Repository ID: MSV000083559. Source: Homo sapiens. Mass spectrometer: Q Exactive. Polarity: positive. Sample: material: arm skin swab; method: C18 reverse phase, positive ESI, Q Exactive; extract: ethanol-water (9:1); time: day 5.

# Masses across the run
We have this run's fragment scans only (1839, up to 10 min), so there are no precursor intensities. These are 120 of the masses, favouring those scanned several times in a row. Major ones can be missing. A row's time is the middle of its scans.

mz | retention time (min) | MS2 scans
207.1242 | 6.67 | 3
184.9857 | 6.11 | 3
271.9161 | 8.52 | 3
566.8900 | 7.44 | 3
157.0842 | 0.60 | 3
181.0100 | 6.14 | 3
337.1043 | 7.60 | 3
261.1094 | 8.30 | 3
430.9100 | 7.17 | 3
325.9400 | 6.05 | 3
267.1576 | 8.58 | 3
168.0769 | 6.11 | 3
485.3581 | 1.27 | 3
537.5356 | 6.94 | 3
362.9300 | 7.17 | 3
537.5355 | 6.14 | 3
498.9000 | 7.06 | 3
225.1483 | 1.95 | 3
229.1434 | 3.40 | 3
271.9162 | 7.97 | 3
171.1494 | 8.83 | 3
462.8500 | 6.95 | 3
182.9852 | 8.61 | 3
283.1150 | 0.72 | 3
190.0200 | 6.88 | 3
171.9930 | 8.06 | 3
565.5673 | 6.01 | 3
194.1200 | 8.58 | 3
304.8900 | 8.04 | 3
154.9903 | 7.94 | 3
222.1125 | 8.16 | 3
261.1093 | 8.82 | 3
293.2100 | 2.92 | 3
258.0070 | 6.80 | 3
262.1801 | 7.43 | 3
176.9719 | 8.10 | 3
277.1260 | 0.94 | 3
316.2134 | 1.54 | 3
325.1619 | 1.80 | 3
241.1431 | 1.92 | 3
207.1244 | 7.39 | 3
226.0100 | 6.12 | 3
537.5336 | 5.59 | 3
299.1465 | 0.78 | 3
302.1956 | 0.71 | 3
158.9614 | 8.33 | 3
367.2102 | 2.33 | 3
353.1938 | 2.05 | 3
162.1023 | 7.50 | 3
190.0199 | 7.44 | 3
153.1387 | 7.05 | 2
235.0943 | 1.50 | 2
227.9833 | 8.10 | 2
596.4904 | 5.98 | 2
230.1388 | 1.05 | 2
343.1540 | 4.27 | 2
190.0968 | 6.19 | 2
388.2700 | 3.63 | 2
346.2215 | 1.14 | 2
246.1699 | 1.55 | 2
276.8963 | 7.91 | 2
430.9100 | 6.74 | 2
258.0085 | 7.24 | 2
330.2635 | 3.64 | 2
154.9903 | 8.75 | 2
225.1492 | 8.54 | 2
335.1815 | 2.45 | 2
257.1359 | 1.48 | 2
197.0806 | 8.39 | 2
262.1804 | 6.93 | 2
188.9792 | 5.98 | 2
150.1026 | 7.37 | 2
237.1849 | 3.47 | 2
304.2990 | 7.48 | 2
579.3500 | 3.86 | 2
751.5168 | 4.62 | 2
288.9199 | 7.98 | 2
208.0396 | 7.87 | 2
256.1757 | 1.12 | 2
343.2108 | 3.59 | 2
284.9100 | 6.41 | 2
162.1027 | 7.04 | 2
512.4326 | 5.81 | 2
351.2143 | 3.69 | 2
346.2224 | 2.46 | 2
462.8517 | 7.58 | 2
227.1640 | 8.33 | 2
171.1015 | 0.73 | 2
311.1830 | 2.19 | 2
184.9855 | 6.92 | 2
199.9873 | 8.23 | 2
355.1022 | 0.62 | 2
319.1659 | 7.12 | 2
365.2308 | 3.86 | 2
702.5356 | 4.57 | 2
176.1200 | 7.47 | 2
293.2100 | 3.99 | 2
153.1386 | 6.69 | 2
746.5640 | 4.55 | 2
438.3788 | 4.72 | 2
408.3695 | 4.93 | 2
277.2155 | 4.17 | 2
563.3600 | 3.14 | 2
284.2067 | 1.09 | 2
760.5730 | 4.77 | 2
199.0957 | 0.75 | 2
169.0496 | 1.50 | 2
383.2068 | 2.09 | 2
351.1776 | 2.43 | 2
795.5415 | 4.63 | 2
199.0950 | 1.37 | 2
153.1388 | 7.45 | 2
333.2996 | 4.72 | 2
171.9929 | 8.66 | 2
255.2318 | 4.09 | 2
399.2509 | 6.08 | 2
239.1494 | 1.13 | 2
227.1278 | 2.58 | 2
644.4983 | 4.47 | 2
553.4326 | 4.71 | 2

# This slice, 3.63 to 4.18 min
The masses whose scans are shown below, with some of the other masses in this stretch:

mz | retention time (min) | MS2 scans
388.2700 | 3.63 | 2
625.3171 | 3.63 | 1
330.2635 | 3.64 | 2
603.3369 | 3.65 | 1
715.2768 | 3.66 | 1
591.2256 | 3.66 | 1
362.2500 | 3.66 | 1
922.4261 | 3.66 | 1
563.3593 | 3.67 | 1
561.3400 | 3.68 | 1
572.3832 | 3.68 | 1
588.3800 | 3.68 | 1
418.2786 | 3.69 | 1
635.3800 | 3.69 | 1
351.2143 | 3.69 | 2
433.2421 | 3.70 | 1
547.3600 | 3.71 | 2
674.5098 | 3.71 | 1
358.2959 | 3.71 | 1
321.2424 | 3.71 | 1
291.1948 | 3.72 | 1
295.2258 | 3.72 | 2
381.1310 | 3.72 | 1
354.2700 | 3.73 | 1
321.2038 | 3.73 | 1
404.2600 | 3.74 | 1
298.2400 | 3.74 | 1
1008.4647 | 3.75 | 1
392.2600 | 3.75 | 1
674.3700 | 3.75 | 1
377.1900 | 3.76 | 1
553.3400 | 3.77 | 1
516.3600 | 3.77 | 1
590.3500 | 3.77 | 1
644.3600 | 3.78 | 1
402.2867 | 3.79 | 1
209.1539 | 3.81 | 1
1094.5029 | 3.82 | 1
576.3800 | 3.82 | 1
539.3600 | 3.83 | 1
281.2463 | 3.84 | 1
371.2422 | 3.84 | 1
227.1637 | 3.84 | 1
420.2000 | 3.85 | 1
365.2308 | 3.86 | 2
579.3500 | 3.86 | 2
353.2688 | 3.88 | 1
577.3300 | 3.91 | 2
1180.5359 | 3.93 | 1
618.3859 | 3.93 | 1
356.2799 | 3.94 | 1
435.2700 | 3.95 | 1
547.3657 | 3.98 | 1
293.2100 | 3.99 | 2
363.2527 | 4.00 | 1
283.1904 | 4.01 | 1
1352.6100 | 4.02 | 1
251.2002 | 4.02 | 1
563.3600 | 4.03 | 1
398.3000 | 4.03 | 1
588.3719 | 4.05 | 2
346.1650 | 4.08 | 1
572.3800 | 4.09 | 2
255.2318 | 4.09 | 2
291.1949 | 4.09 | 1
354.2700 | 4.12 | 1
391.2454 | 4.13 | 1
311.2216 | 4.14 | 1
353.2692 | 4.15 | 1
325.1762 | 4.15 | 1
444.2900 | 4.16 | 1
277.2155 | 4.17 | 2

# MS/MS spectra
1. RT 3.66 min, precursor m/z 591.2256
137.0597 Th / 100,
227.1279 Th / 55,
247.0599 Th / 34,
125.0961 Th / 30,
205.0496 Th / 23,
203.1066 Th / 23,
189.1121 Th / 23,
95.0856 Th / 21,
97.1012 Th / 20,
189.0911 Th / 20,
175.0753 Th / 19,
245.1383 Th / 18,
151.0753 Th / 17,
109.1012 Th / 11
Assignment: Candidate ion formulas, none certain: C26H39O15+ 0.30. By mass alone: 109.1012 C8H13+, 97.1012 C7H13+, 95.0856 C7H11+.

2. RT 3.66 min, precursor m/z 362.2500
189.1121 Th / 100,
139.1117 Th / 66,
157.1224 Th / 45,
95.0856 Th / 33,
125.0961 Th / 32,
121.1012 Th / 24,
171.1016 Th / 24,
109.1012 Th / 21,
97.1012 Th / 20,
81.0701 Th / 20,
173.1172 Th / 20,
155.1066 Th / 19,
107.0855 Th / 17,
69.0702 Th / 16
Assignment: By mass alone: 121.1012 C9H13+, 109.1012 C8H13+, 107.0855 C8H11+, 97.1012 C7H13+, 95.0856 C7H11+, 81.0701 C6H9+, 69.0702 C5H9+.

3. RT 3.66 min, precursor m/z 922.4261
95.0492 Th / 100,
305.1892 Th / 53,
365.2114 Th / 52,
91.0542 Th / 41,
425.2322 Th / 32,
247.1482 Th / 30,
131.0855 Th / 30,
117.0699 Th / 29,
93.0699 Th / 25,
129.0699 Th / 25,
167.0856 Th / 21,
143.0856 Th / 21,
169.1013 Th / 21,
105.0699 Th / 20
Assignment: By mass alone: 169.1013 C13H13+, 143.0856 C11H11+, 131.0855 C10H11+, 129.0699 C10H9+, 117.0699 C9H9+, 105.0699 C8H9+, 93.0699 C7H9+, 91.0542 C7H7+.

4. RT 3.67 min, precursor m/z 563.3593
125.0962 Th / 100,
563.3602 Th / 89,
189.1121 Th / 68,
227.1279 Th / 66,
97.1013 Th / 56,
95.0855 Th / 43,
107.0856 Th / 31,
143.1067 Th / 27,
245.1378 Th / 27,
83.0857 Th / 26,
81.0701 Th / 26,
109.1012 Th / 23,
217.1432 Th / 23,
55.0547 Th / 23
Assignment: Candidate ion formulas, none certain: C32H51O8+ 0.33. By mass alone: 109.1012 C8H13+, 107.0856 C8H11+, 97.1013 C7H13+, 95.0855 C7H11+, 83.0857 C6H11+, 81.0701 C6H9+, 55.0547 C4H7+.

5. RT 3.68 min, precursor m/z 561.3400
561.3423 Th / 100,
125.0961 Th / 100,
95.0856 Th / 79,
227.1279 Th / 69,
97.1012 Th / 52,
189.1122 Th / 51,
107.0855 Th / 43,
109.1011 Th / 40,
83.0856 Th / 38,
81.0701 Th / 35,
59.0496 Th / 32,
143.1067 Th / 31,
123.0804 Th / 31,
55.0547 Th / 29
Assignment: Tentative composition C30H50NaO8+. This ion alone may not settle the call.
Annotated peaks: 55.0547 C4H7+ | 59.0496 C3H7O+ | 81.0701 C6H9+ | 83.0856 C6H11+ | 95.0856 C7H11+ | 97.1012 C7H13+ | 107.0855 C8H11+ | 109.1011 C8H13+ | 123.0804 C8H11O+ | 125.0961 C8H13O+ | 143.1067 C8H15O2+ | 189.1122 C9H17O4+ | 227.1279 C12H19O4+ | 561.3423 C30H50NaO8+ (precursor)

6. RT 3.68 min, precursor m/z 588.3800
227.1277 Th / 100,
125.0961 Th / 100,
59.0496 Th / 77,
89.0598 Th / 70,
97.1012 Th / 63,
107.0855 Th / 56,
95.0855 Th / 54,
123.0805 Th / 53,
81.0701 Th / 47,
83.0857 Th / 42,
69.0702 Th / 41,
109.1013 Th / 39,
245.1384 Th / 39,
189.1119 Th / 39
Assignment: By mass alone: 109.1013 C8H13+, 107.0855 C8H11+, 97.1012 C7H13+, 95.0855 C7H11+, 89.0598 C4H9O2+, 83.0857 C6H11+, 81.0701 C6H9+, 69.0702 C5H9+, 59.0496 C3H7O+.

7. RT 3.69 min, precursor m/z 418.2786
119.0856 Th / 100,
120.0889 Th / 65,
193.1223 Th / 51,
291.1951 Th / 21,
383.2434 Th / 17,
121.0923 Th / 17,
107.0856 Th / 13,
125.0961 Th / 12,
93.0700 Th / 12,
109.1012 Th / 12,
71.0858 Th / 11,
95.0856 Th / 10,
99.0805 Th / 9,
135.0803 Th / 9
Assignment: Ion C21H40NO7+, likely [M+NH4]+ of C21H36O7; structure open.
Annotated peaks: 71.0858 C5H11+ | 93.0700 C7H9+ | 95.0856 C7H11+ | 99.0805 C6H11O+ | 107.0856 C8H11+ | 109.1012 C8H13+ | 119.0856 C9H11+ | 125.0961 C8H13O+ | 135.0803 C9H11O+ | 193.1223 C12H17O2+ | 291.1951 C18H27O3+ | 383.2434 C21H35O6+

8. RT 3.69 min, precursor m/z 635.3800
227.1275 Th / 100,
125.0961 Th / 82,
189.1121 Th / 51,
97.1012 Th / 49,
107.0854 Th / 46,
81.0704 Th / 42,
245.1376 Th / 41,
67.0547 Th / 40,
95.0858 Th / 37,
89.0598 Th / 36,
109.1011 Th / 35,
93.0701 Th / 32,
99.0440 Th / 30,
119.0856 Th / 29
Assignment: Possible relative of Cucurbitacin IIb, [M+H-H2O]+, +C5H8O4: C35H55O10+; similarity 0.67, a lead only. Candidate ion formulas, none certain: C35H55O10+ 0.19. By mass alone: 119.0856 C9H11+, 109.1011 C8H13+, 107.0854 C8H11+, 97.1012 C7H13+, 95.0858 C7H11+, 93.0701 C7H9+, 89.0598 C4H9O2+, 81.0704 C6H9+, 67.0547 C5H7+.

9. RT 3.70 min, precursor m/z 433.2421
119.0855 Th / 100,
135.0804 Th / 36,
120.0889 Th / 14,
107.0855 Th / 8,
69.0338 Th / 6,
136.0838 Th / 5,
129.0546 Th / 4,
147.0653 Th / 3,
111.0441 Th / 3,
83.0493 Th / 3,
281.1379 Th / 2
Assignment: By mass alone: 119.0855 C9H11+, 107.0855 C8H11+, 69.0338 C4H5O+.

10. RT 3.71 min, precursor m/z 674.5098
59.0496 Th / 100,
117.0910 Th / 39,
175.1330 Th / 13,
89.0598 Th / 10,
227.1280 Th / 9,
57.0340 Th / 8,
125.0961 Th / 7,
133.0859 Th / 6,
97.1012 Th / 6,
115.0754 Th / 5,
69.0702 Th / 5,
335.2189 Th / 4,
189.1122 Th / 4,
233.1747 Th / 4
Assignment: [M+NH4]+ of C33H68O12, probably PPG (11), CC(O)COC(C)COC(C)COC(C)COC(C)COC(C)COC(C)COC(C)COC(C)COC(C)COC(C)CO.
Annotated peaks: 57.0340 C3H5O+ | 59.0496 C3H7O+ | 69.0702 C5H9+ | 89.0598 C4H9O2+ (piece *COC(C)CO) | 97.1012 C7H13+ | 115.0754 C6H11O2+ | 117.0910 C6H13O2+ | 125.0961 C8H13O+ | 133.0859 C6H13O3+ | 175.1330 C9H19O3+ | 189.1122 C9H17O4+ | 227.1280 C12H19O4+ | 233.1747 C12H25O4+
Ranked candidates for C33H68O12 [M+NH4]+: PPG (11), CC(O)COC(C)COC(C)COC(C)COC(C)COC(C)COC(C)COC(C)COC(C)COC(C)COC(C)CO (0.90) | other (0.10)

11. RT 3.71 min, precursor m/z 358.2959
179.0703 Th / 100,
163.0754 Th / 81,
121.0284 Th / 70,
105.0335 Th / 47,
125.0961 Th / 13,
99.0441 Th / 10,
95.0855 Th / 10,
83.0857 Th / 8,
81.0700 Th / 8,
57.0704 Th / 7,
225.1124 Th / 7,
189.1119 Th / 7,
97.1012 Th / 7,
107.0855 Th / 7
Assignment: Tentative composition C20H40NO4+. A better scan would help confirm this.
Annotated peaks: 57.0704 C4H9+ | 81.0700 C6H9+ | 83.0857 C6H11+ | 95.0855 C7H11+ | 97.1012 C7H13+ | 99.0441 C5H7O2+ | 105.0335 C7H5O+ | 107.0855 C8H11+ | 121.0284 C7H5O2+ | 125.0961 C8H13O+ | 163.0754 C10H11O2+ | 189.1119 C9H17O4+

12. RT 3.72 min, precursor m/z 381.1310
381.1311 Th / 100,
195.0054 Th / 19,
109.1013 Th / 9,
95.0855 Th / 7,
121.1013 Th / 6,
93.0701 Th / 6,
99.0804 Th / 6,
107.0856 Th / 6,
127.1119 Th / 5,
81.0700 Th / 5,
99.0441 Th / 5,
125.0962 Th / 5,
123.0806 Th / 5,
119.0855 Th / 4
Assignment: Ion C20H22NaO6+, likely [M+Na]+ of C20H22O6; structure open.
Annotated peaks: 81.0700 C6H9+ | 93.0701 C7H9+ | 95.0855 C7H11+ | 99.0441 C5H7O2+ | 99.0804 C6H11O+ | 107.0856 C8H11+ | 109.1013 C8H13+ | 119.0855 C9H11+ | 121.1013 C9H13+ | 123.0806 C8H11O+ | 125.0962 C8H13O+ | 127.1119 C8H15O+ | 381.1311 C20H22NaO6+ (precursor)
Ranked candidates for C20H22O6 [M+Na]+: Triethylene glycol dibenzoate, O=C(OCCOCCOCCOC(=O)c1ccccc1)c1ccccc1 (0.26) | O=Cc1ccccc1OCCOCCOCCOc1ccccc1C=O (0.03) | other (0.71)

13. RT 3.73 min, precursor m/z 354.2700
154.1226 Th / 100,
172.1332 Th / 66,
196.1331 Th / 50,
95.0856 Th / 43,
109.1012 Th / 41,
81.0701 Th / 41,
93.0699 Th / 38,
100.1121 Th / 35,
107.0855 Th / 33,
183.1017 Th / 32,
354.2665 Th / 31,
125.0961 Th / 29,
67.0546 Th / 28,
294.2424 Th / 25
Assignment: By mass alone: 109.1012 C8H13+, 107.0855 C8H11+, 100.1121 C6H14N+, 95.0856 C7H11+, 93.0699 C7H9+, 81.0701 C6H9+, 67.0546 C5H7+.

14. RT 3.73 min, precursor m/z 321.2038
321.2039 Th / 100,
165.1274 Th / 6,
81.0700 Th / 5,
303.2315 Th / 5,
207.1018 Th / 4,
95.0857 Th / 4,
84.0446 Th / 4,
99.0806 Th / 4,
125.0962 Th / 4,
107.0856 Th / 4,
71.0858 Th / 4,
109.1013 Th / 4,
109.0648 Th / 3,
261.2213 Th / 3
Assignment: Ion C17H30NaO4+, likely [M+Na]+ of C17H30O4; structure open. This ion alone may not settle the call.
Annotated peaks: 71.0858 C5H11+ | 81.0700 C6H9+ | 95.0857 C7H11+ | 99.0806 C6H11O+ | 107.0856 C8H11+ | 109.0648 C7H9O+ | 109.1013 C8H13+ | 125.0962 C8H13O+ | 165.1274 C11H17O+ | 321.2039 C17H30NaO4+ (precursor)

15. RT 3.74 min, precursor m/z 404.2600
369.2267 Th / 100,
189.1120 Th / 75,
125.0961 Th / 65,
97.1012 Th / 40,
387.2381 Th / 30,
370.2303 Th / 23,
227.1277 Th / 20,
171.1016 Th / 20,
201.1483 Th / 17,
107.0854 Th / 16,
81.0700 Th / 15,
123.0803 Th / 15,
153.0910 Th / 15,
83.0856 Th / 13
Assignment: By mass alone: 107.0854 C8H11+, 97.1012 C7H13+, 83.0856 C6H11+, 81.0700 C6H9+.

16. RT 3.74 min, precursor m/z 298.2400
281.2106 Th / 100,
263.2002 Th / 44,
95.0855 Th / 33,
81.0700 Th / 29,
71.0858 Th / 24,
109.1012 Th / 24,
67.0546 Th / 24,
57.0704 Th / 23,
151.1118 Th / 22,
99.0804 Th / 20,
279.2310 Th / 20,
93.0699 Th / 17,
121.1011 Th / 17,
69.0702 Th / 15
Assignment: By mass alone: 95.0855 C7H11+, 93.0699 C7H9+, 81.0700 C6H9+, 71.0858 C5H11+, 69.0702 C5H9+, 67.0546 C5H7+, 57.0704 C4H9+.

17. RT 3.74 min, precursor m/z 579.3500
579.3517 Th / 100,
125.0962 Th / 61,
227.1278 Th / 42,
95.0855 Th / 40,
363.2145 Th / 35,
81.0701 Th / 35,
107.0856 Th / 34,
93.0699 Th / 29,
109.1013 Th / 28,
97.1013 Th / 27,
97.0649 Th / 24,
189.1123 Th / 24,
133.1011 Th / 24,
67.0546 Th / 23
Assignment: Candidate ion formulas, none certain: C30H52NaO9+ 0.14; C32H51O9+ 0.11. By mass alone: 133.1011 C10H13+, 109.1013 C8H13+, 107.0856 C8H11+, 97.1013 C7H13+, 95.0855 C7H11+, 93.0699 C7H9+, 81.0701 C6H9+, 67.0546 C5H7+.

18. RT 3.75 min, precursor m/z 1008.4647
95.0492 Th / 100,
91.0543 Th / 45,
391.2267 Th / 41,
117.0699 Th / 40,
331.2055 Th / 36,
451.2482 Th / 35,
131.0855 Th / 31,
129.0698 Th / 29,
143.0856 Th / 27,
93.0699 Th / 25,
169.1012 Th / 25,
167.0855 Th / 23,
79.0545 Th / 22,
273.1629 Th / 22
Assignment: By mass alone: 169.1012 C13H13+, 143.0856 C11H11+, 131.0855 C10H11+, 129.0698 C10H9+, 117.0699 C9H9+, 93.0699 C7H9+, 91.0543 C7H7+, 79.0545 C6H7+.

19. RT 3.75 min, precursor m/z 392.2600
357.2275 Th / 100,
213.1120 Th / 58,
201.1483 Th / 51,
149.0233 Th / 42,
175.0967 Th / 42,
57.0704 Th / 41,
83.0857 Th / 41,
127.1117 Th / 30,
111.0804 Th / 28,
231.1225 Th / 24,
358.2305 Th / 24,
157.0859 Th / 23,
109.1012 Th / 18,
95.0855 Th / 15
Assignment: By mass alone: 109.1012 C8H13+, 95.0855 C7H11+, 83.0857 C6H11+, 57.0704 C4H9+.

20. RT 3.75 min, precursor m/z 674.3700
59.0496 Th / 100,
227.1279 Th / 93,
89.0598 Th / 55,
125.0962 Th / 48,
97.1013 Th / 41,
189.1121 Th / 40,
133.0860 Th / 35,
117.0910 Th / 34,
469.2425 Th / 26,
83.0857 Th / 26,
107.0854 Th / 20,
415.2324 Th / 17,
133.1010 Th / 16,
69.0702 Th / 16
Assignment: Candidate ion formulas, none certain: C40H52NO8+ 0.10. By mass alone: 133.1010 C10H13+, 107.0854 C8H11+, 97.1013 C7H13+, 89.0598 C4H9O2+, 83.0857 C6H11+, 69.0702 C5H9+, 59.0496 C3H7O+.

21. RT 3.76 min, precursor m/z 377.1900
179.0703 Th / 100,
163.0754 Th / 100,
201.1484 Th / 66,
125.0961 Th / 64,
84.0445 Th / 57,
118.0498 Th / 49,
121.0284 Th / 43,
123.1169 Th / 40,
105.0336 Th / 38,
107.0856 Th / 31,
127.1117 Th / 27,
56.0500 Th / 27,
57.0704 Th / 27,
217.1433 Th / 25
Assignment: Candidate ion formulas, none certain: C20H29N2O3S+ 0.11. By mass alone: 123.1169 C9H15+, 118.0498 C4H8NO3+, 107.0856 C8H11+, 84.0445 C4H6NO+, 57.0704 C4H9+, 56.0500 C3H6N+.

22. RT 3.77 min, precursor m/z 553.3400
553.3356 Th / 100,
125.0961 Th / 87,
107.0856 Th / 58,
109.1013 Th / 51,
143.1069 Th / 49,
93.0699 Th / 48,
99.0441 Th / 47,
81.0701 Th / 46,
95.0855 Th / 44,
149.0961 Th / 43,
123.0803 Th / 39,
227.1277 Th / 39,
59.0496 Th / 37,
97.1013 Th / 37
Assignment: Candidate ion formulas, none certain: C30H49O9+ 0.13; C29H50N2O6P+ 0.08. By mass alone: 109.1013 C8H13+, 107.0856 C8H11+, 97.1013 C7H13+, 95.0855 C7H11+, 93.0699 C7H9+, 81.0701 C6H9+, 59.0496 C3H7O+.

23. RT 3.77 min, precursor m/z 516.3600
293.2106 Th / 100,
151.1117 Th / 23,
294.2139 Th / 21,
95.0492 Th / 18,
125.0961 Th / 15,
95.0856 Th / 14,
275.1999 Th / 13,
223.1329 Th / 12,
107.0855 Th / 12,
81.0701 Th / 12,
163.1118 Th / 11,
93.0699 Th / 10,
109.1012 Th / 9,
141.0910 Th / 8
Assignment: By mass alone: 109.1012 C8H13+, 107.0855 C8H11+, 95.0856 C7H11+, 93.0699 C7H9+, 81.0701 C6H9+.

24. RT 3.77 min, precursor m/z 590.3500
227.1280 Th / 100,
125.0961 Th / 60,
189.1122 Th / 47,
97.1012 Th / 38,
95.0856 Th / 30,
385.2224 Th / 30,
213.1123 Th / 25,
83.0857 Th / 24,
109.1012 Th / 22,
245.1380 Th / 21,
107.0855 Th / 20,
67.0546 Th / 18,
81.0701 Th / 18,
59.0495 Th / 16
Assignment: By mass alone: 109.1012 C8H13+, 107.0855 C8H11+, 97.1012 C7H13+, 95.0856 C7H11+, 83.0857 C6H11+, 81.0701 C6H9+, 67.0546 C5H7+, 59.0495 C3H7O+.

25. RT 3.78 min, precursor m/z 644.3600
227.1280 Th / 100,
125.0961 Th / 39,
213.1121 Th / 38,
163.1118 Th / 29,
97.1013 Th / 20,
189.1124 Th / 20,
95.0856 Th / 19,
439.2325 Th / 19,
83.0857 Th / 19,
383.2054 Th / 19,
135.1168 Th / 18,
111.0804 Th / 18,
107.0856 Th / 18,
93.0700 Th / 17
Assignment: Candidate ion formulas, none certain: C32H54NO12+ 0.08. By mass alone: 135.1168 C10H15+, 107.0856 C8H11+, 97.1013 C7H13+, 95.0856 C7H11+, 93.0700 C7H9+, 83.0857 C6H11+.

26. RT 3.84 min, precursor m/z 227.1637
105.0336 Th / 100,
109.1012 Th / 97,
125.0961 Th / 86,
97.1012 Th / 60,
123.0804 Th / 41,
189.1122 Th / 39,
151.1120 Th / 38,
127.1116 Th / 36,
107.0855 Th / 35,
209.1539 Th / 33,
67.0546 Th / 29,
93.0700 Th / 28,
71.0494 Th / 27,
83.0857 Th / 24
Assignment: Ion C13H23O3+, likely [M+H]+ of C13H22O3; structure open.
Annotated peaks: 67.0546 C5H7+ | 71.0494 C4H7O+ | 83.0857 C6H11+ | 93.0700 C7H9+ | 97.1012 C7H13+ | 105.0336 C7H5O+ | 107.0855 C8H11+ | 109.1012 C8H13+ | 123.0804 C8H11O+ | 125.0961 C8H13O+ | 127.1116 C8H15O+ | 151.1120 C10H15O+ | 209.1539 C13H21O2+

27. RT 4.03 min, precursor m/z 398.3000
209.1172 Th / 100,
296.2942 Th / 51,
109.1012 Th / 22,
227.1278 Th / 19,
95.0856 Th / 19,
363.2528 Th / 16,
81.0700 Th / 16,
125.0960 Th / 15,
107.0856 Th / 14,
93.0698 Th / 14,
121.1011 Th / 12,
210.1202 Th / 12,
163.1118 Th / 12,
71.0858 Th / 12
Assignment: Candidate ion formulas, none certain: C21H40N3O4+ 0.17. By mass alone: 121.1011 C9H13+, 109.1012 C8H13+, 107.0856 C8H11+, 95.0856 C7H11+, 93.0698 C7H9+, 81.0700 C6H9+, 71.0858 C5H11+.

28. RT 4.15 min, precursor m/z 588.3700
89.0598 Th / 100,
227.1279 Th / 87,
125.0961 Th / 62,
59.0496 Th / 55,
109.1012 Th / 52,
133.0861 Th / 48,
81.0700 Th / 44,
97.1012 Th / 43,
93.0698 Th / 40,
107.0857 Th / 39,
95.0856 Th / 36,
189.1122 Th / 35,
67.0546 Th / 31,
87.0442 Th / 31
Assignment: Ion C30H54NO10+, likely [M+NH4]+ of C30H50O10; structure open.
Annotated peaks: 59.0496 C3H7O+ | 67.0546 C5H7+ | 81.0700 C6H9+ | 87.0442 C4H7O2+ | 89.0598 C4H9O2+ | 93.0698 C7H9+ | 95.0856 C7H11+ | 97.1012 C7H13+ | 107.0857 C8H11+ | 109.1012 C8H13+ | 125.0961 C8H13O+ | 133.0861 C6H13O3+ | 189.1122 C9H17O4+ | 227.1279 C12H19O4+

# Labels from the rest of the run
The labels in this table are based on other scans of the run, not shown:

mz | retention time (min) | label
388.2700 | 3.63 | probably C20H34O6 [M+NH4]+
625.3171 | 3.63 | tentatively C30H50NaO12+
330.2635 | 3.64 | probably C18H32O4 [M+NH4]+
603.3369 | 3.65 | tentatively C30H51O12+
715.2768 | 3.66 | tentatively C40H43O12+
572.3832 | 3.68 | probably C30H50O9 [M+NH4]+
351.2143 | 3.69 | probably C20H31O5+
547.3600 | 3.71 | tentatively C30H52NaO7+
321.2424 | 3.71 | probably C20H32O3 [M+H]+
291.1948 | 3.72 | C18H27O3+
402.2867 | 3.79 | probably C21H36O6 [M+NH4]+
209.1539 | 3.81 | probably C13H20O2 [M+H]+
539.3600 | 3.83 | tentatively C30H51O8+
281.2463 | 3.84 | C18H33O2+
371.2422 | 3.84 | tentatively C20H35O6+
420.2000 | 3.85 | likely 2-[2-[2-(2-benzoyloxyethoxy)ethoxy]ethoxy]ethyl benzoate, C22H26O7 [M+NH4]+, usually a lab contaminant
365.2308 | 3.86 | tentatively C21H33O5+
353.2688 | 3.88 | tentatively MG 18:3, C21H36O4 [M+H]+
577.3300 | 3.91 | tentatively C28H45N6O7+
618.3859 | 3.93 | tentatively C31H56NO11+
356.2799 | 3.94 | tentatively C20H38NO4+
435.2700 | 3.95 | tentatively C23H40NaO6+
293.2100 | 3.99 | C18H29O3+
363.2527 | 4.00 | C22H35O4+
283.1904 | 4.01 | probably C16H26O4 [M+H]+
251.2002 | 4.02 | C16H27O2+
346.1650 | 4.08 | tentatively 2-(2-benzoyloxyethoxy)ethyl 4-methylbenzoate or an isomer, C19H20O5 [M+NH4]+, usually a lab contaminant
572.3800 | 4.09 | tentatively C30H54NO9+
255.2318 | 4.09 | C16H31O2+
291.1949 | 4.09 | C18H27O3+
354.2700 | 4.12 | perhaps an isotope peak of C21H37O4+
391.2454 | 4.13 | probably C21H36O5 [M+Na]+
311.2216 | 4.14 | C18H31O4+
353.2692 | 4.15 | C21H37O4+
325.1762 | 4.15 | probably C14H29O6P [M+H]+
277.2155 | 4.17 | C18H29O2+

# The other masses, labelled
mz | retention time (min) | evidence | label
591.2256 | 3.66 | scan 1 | unknown
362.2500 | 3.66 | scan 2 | unknown
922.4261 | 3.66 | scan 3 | unknown
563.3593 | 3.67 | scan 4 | unknown
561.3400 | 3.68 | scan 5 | tentatively C30H50NaO8+
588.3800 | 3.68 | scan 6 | unknown
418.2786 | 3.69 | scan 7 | probably C21H36O7 [M+NH4]+
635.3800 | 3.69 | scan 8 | unknown
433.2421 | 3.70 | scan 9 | unknown
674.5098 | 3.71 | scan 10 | likely PPG (11), C33H68O12 [M+NH4]+, usually a lab contaminant
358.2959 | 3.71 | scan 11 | tentatively C20H40NO4+
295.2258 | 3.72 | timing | probably [M+H-H2O]+ of the molecule that gives 330.2635 (C18H32O4)
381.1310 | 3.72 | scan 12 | probably C20H22O6 [M+Na]+
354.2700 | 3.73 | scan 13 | unknown
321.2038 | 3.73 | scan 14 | probably C17H30O4 [M+Na]+
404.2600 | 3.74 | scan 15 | unknown
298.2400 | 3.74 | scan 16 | unknown
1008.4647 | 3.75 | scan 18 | unknown
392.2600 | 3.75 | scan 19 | unknown
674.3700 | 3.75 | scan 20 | unknown
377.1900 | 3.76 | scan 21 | unknown
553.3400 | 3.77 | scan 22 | unknown
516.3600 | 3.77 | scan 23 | unknown
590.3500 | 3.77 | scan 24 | unknown
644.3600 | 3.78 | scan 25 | unknown
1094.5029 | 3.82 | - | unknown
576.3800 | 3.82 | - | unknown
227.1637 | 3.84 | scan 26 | probably C13H22O3 [M+H]+
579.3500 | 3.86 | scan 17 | unknown
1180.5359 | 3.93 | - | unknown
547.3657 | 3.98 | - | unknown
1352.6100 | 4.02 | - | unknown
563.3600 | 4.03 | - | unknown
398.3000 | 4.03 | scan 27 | unknown
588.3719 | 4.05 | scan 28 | probably C30H50O10 [M+NH4]+
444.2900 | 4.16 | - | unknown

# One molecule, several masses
- At 3.64 min, 2 masses probably come from one molecule, C18H32O4: 330.2635 [M+NH4]+ and 295.2258 [M+H-H2O]+.